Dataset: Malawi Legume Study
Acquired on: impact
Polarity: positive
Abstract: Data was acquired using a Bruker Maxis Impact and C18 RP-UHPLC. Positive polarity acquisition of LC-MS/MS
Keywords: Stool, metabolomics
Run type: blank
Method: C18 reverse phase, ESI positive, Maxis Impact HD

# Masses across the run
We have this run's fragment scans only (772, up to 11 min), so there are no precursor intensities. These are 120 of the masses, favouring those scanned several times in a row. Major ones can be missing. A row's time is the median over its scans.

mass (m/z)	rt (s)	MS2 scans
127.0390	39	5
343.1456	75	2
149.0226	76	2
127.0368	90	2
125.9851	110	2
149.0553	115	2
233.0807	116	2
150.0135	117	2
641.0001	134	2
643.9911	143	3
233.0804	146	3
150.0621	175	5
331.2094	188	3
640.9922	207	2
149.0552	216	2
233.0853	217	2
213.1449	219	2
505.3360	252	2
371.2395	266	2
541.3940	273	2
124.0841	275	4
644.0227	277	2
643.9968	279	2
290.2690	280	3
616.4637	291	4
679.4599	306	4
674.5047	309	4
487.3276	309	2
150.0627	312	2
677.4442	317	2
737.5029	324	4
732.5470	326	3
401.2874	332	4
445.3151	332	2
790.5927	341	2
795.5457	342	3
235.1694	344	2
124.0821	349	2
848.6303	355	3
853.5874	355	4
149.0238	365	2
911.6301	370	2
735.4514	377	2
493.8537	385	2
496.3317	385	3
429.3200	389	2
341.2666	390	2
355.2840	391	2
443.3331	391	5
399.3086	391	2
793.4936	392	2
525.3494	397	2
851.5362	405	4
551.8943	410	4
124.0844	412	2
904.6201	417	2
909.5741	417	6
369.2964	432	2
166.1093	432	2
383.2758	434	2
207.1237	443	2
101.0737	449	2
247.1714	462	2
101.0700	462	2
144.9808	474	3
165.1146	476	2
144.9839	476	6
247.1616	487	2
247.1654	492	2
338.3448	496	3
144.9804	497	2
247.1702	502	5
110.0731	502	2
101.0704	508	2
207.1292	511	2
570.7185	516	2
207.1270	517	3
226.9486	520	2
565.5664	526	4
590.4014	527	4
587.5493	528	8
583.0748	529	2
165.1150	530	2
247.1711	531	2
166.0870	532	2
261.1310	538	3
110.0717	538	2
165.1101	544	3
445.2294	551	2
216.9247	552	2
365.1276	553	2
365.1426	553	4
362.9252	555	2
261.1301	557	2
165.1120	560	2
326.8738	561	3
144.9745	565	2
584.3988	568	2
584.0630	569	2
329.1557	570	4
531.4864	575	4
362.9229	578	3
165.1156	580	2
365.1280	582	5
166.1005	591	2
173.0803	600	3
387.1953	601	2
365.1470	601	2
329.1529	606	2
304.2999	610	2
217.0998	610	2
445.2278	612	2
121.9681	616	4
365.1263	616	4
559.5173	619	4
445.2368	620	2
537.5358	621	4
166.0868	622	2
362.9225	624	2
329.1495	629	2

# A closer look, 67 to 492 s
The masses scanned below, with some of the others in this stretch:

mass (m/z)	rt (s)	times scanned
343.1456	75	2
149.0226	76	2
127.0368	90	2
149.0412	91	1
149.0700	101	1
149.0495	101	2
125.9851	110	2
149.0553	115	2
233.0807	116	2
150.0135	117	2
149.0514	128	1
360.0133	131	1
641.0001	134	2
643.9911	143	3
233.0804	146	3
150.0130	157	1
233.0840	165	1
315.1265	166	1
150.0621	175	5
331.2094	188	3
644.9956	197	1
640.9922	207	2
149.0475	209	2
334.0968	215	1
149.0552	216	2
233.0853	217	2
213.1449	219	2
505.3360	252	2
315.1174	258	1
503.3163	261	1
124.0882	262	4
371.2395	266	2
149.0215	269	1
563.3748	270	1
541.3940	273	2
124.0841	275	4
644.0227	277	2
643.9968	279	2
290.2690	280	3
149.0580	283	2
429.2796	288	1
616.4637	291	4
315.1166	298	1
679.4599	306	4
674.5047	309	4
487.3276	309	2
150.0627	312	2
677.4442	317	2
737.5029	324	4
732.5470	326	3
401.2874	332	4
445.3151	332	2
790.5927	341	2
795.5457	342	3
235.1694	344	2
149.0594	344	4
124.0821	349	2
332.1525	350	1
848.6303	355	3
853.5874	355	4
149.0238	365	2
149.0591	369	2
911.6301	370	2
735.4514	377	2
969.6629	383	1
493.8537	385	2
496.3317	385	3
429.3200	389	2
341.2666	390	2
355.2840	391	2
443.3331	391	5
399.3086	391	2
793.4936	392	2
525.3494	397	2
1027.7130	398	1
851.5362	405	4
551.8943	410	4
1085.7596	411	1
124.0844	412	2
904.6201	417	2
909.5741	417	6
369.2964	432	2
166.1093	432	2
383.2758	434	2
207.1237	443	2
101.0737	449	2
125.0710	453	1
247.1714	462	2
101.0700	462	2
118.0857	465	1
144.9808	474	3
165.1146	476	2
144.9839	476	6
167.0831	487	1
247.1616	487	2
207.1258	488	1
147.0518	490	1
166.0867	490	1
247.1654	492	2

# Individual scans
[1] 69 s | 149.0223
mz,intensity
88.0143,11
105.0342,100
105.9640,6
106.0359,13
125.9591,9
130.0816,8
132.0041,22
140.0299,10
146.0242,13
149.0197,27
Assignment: Ranked ion formulas (unconfirmed): C8H5O3+, score 0.81. Top candidate: [M+H]+ of C8H4O3.

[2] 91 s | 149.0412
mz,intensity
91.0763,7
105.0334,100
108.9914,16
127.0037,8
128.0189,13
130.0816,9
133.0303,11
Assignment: Unknown.

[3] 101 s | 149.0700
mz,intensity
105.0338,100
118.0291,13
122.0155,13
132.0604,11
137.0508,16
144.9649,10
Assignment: Ranked ion formulas (unconfirmed): C8H9N2O+, score 0.22.

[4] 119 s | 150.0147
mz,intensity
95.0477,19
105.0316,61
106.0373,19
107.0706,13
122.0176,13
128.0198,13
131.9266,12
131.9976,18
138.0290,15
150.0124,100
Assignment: No annotation.

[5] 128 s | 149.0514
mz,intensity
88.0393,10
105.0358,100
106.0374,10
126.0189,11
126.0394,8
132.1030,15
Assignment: Small ions: 88.0393 C3H6NO2+.

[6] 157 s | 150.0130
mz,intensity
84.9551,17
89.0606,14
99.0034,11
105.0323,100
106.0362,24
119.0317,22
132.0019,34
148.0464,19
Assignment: Neutral losses: H2O to 132.0019.

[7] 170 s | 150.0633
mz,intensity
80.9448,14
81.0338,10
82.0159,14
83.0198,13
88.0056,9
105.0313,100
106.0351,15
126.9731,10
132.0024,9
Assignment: Composition C9H9O2+; not identified further. The selected precursor is its M+1 isotope peak.

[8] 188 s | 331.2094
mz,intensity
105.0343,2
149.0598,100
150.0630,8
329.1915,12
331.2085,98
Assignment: No annotation.

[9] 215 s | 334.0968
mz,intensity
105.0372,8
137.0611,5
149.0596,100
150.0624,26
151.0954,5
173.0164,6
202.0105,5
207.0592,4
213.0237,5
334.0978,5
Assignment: Unassigned.

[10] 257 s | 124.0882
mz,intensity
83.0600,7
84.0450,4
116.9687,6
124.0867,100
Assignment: Best ion formula, uncertain: C6H10N3+.

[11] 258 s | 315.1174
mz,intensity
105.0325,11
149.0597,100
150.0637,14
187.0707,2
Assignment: Ranked ion formulas (unconfirmed): C11H20N2NaO7+, score 0.08.

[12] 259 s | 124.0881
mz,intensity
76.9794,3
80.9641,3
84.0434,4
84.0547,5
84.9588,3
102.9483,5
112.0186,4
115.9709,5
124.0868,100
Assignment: Best ion formula, uncertain: C6H10N3+. This scan alone may not settle the call.

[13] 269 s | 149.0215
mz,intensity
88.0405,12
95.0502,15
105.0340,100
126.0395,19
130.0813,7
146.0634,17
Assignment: Unknown.

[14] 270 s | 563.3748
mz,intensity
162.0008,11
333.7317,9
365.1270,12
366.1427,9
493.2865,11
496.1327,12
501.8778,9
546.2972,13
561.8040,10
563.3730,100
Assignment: Best ion formula, uncertain: C27H56NaO10+. This ion alone may not settle the call.

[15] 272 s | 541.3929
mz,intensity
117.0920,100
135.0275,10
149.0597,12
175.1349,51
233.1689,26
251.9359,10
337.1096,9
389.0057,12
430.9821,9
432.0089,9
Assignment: Likely PPG (9), CC(O)COC(C)COC(C)COC(C)COC(C)COC(C)COC(C)COC(C)COC(C)CO (C27H56O10, [M+H]+). Likely class: Organooxygen compounds.
Peaks:
  m/z 117.0920 C6H13O2+
  m/z 149.0597 C9H9O2+
Chance of each structure for C27H56O10 [M+H]+:
  83% PPG (9), CC(O)COC(C)COC(C)COC(C)COC(C)COC(C)COC(C)COC(C)COC(C)CO
  17% none of these

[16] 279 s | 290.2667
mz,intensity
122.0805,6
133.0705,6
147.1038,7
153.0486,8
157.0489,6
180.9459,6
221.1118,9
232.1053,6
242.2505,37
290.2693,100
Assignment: Best ion formula, uncertain: C16H36NO3+. This scan alone may not settle the call.

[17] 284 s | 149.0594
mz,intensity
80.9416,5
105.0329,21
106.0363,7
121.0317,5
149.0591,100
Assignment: C9H9O2+; most likely C9H8O2 as [M+H]+. No structure assigned.
Peaks:
  m/z 105.0329 C7H5O+ (C2H4O lost)
  m/z 149.0591 precursor

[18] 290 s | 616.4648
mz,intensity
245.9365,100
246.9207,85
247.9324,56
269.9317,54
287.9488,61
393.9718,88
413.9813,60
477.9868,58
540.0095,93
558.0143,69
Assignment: Composition C30H66NO11+; not identified further. This scan alone may not settle the call. Much of the strong signal is not assigned to this ion.

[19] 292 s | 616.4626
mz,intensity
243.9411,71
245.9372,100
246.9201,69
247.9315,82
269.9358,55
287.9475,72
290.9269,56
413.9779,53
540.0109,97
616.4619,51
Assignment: Best ion formula, uncertain: C30H66NO11+. This scan alone may not settle the call. Much of the strong signal is not assigned to this ion.

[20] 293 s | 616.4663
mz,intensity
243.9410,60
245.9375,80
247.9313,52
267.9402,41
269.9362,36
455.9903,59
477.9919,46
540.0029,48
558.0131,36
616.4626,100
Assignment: Best ion formula, uncertain: C30H66NO11+. This scan alone may not settle the call. Much of the strong signal is not assigned to this ion.

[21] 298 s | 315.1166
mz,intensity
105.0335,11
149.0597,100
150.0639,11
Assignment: Ranked ion formulas (unconfirmed): C11H20N2NaO7+, score 0.12.

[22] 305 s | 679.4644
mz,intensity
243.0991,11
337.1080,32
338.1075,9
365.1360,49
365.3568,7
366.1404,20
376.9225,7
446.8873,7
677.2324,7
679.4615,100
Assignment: Best ion formula, uncertain: C33H68NaO12+. This ion alone may not settle the call.

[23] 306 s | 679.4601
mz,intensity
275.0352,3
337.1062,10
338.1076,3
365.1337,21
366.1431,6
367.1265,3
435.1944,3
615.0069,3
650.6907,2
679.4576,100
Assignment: Best ion formula, uncertain: C33H68NaO12+. This ion alone may not settle the call.

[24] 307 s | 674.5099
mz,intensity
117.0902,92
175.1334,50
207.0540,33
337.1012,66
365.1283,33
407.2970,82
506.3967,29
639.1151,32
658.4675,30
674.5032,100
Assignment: Best ion formula, uncertain: C33H72NO12+. This scan alone may not settle the call. Much of the strong signal is not assigned to this ion.

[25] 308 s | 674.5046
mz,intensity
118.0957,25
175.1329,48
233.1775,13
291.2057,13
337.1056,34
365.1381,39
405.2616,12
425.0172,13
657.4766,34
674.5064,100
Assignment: Best ion formula, uncertain: C33H72NO12+. This scan alone may not settle the call.

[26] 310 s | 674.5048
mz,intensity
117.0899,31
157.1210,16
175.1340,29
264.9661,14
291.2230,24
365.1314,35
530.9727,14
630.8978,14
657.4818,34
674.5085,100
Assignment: Best ion formula, uncertain: C33H72NO12+. This scan alone may not settle the call.

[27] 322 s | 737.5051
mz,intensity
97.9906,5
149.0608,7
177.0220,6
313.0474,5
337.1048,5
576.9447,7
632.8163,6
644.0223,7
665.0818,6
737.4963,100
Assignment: Composition C36H74NaO13+; not identified further. This ion alone may not settle the call.

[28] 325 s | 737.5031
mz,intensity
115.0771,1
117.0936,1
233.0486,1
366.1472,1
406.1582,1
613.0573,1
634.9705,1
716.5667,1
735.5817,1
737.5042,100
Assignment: Composition C36H74NaO13+; not identified further. This ion alone may not settle the call.

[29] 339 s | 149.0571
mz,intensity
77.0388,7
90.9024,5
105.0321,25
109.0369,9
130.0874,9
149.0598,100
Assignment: Small ions: 77.0388 C6H5+.

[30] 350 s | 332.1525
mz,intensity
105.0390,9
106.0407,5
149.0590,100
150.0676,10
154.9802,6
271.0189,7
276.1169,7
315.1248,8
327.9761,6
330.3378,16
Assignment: Ranked ion formulas (unconfirmed): C18H23ClN3O+, score 0.33; C15H26NO5S+, score 0.27.

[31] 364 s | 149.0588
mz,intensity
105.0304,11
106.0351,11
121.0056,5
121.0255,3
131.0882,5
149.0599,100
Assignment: Best ion formula, uncertain: C9H9O2+.

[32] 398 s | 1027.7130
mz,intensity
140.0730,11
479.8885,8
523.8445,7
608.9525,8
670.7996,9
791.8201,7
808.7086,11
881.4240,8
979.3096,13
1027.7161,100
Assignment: Best ion formula, uncertain: C51H104NaO18+. This ion alone may not settle the call.

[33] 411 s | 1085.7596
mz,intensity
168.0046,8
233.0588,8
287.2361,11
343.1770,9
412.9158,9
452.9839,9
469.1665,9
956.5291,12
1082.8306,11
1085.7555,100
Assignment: Best ion formula, uncertain: C54H110NaO19+. This ion alone may not settle the call.

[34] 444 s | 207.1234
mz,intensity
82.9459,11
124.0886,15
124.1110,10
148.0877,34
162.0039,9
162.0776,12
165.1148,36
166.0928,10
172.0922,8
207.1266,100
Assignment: Ranked ion formulas (unconfirmed): C10H15N4O+, score 0.16. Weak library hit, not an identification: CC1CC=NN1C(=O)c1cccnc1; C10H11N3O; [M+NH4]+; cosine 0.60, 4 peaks.

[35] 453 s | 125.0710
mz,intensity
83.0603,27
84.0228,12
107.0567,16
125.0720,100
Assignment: C6H9N2O+; most likely C6H8N2O as [M+H]+. No structure assigned.

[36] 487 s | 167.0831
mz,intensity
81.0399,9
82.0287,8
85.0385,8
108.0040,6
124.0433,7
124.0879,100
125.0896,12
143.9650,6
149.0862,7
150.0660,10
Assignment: Small ions: 82.0287 C4H4NO+.

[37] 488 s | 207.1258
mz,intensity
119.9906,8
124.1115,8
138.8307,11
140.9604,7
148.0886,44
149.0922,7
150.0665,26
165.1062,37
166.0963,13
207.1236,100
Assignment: Best ion formula, uncertain: C10H15N4O+. This scan alone may not settle the call.

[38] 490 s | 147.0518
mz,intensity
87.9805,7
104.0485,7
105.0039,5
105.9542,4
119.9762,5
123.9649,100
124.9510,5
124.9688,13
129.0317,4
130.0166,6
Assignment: Likely inorganic or metal-containing ion.

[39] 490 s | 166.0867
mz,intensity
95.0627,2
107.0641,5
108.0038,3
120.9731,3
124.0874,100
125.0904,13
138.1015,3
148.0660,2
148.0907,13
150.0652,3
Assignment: Ranked ion formulas (unconfirmed): C9H12NO2+, score 0.36.

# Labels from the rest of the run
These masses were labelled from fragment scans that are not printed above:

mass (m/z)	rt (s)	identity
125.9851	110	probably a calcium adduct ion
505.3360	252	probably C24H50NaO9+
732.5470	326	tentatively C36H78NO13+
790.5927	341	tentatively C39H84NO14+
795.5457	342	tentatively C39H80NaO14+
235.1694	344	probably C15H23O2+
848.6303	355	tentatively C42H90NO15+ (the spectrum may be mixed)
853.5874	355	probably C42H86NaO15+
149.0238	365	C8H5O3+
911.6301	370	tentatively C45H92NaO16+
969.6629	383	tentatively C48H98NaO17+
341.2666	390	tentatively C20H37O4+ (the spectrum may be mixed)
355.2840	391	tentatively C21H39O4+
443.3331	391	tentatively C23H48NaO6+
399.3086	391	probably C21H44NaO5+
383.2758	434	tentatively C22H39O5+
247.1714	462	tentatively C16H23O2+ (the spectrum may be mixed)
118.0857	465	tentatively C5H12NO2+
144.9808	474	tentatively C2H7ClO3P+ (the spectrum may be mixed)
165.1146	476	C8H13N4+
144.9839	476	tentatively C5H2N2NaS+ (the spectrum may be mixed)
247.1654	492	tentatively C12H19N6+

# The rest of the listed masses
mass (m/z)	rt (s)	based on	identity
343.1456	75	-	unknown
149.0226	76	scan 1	unknown
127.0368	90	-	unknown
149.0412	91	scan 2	unknown
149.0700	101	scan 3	unknown
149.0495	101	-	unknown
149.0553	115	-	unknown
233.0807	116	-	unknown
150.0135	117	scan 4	unknown
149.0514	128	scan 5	unknown
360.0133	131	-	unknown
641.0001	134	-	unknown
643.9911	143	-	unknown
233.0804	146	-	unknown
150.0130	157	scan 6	unknown
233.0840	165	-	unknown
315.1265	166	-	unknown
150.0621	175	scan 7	perhaps an isotope peak of C9H9O2+
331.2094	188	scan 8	unknown
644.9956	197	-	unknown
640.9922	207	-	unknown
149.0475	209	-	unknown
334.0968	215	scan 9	unknown
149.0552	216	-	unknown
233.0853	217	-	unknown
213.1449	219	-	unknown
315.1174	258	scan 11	unknown
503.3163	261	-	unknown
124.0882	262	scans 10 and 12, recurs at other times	tentatively C6H10N3+ (perhaps background, or a peak's tail)
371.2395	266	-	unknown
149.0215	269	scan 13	unknown
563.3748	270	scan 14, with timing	probably [M+Na]+ of the molecule that gives 541.3940 (likely PPG (9)), usually a lab contaminant
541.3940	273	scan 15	likely PPG (9), C27H56O10 [M+H]+, usually a lab contaminant
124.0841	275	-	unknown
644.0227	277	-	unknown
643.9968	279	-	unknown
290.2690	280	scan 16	tentatively C16H36NO3+
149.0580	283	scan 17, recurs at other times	probably C9H8O2 [M+H]+ (perhaps background, or a peak's tail)
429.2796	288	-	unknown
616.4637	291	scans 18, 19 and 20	probably C30H66NO11+ (the spectrum may be mixed)
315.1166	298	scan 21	unknown
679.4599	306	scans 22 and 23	tentatively C33H68NaO12+
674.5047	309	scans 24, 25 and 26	tentatively C33H72NO12+ (the spectrum may be mixed)
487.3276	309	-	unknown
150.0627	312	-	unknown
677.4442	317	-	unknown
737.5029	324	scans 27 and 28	probably C36H74NaO13+
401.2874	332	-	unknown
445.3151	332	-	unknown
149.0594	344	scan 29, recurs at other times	unknown (perhaps background, or a peak's tail)
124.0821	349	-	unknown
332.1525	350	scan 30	unknown
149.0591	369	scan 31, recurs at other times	tentatively C9H9O2+ (perhaps background, or a peak's tail)
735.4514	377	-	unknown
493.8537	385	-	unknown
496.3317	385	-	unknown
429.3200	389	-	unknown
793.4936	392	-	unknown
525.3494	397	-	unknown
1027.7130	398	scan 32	tentatively C51H104NaO18+
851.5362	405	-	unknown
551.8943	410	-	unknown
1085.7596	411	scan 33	tentatively C54H110NaO19+
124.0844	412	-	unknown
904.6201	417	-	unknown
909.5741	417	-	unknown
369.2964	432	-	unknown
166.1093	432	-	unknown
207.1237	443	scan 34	unknown
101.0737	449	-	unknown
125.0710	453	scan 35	probably C6H8N2O [M+H]+
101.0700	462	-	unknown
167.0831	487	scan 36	unknown
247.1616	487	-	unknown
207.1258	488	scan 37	tentatively C10H15N4O+
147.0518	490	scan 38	probably an inorganic or metal-containing ion
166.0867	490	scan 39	unknown

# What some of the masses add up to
- At 273 s, 2 masses probably come from one molecule, likely PPG (9) (C27H56O10), usually a lab contaminant: 541.3940 [M+H]+ and 563.3748 [M+Na]+.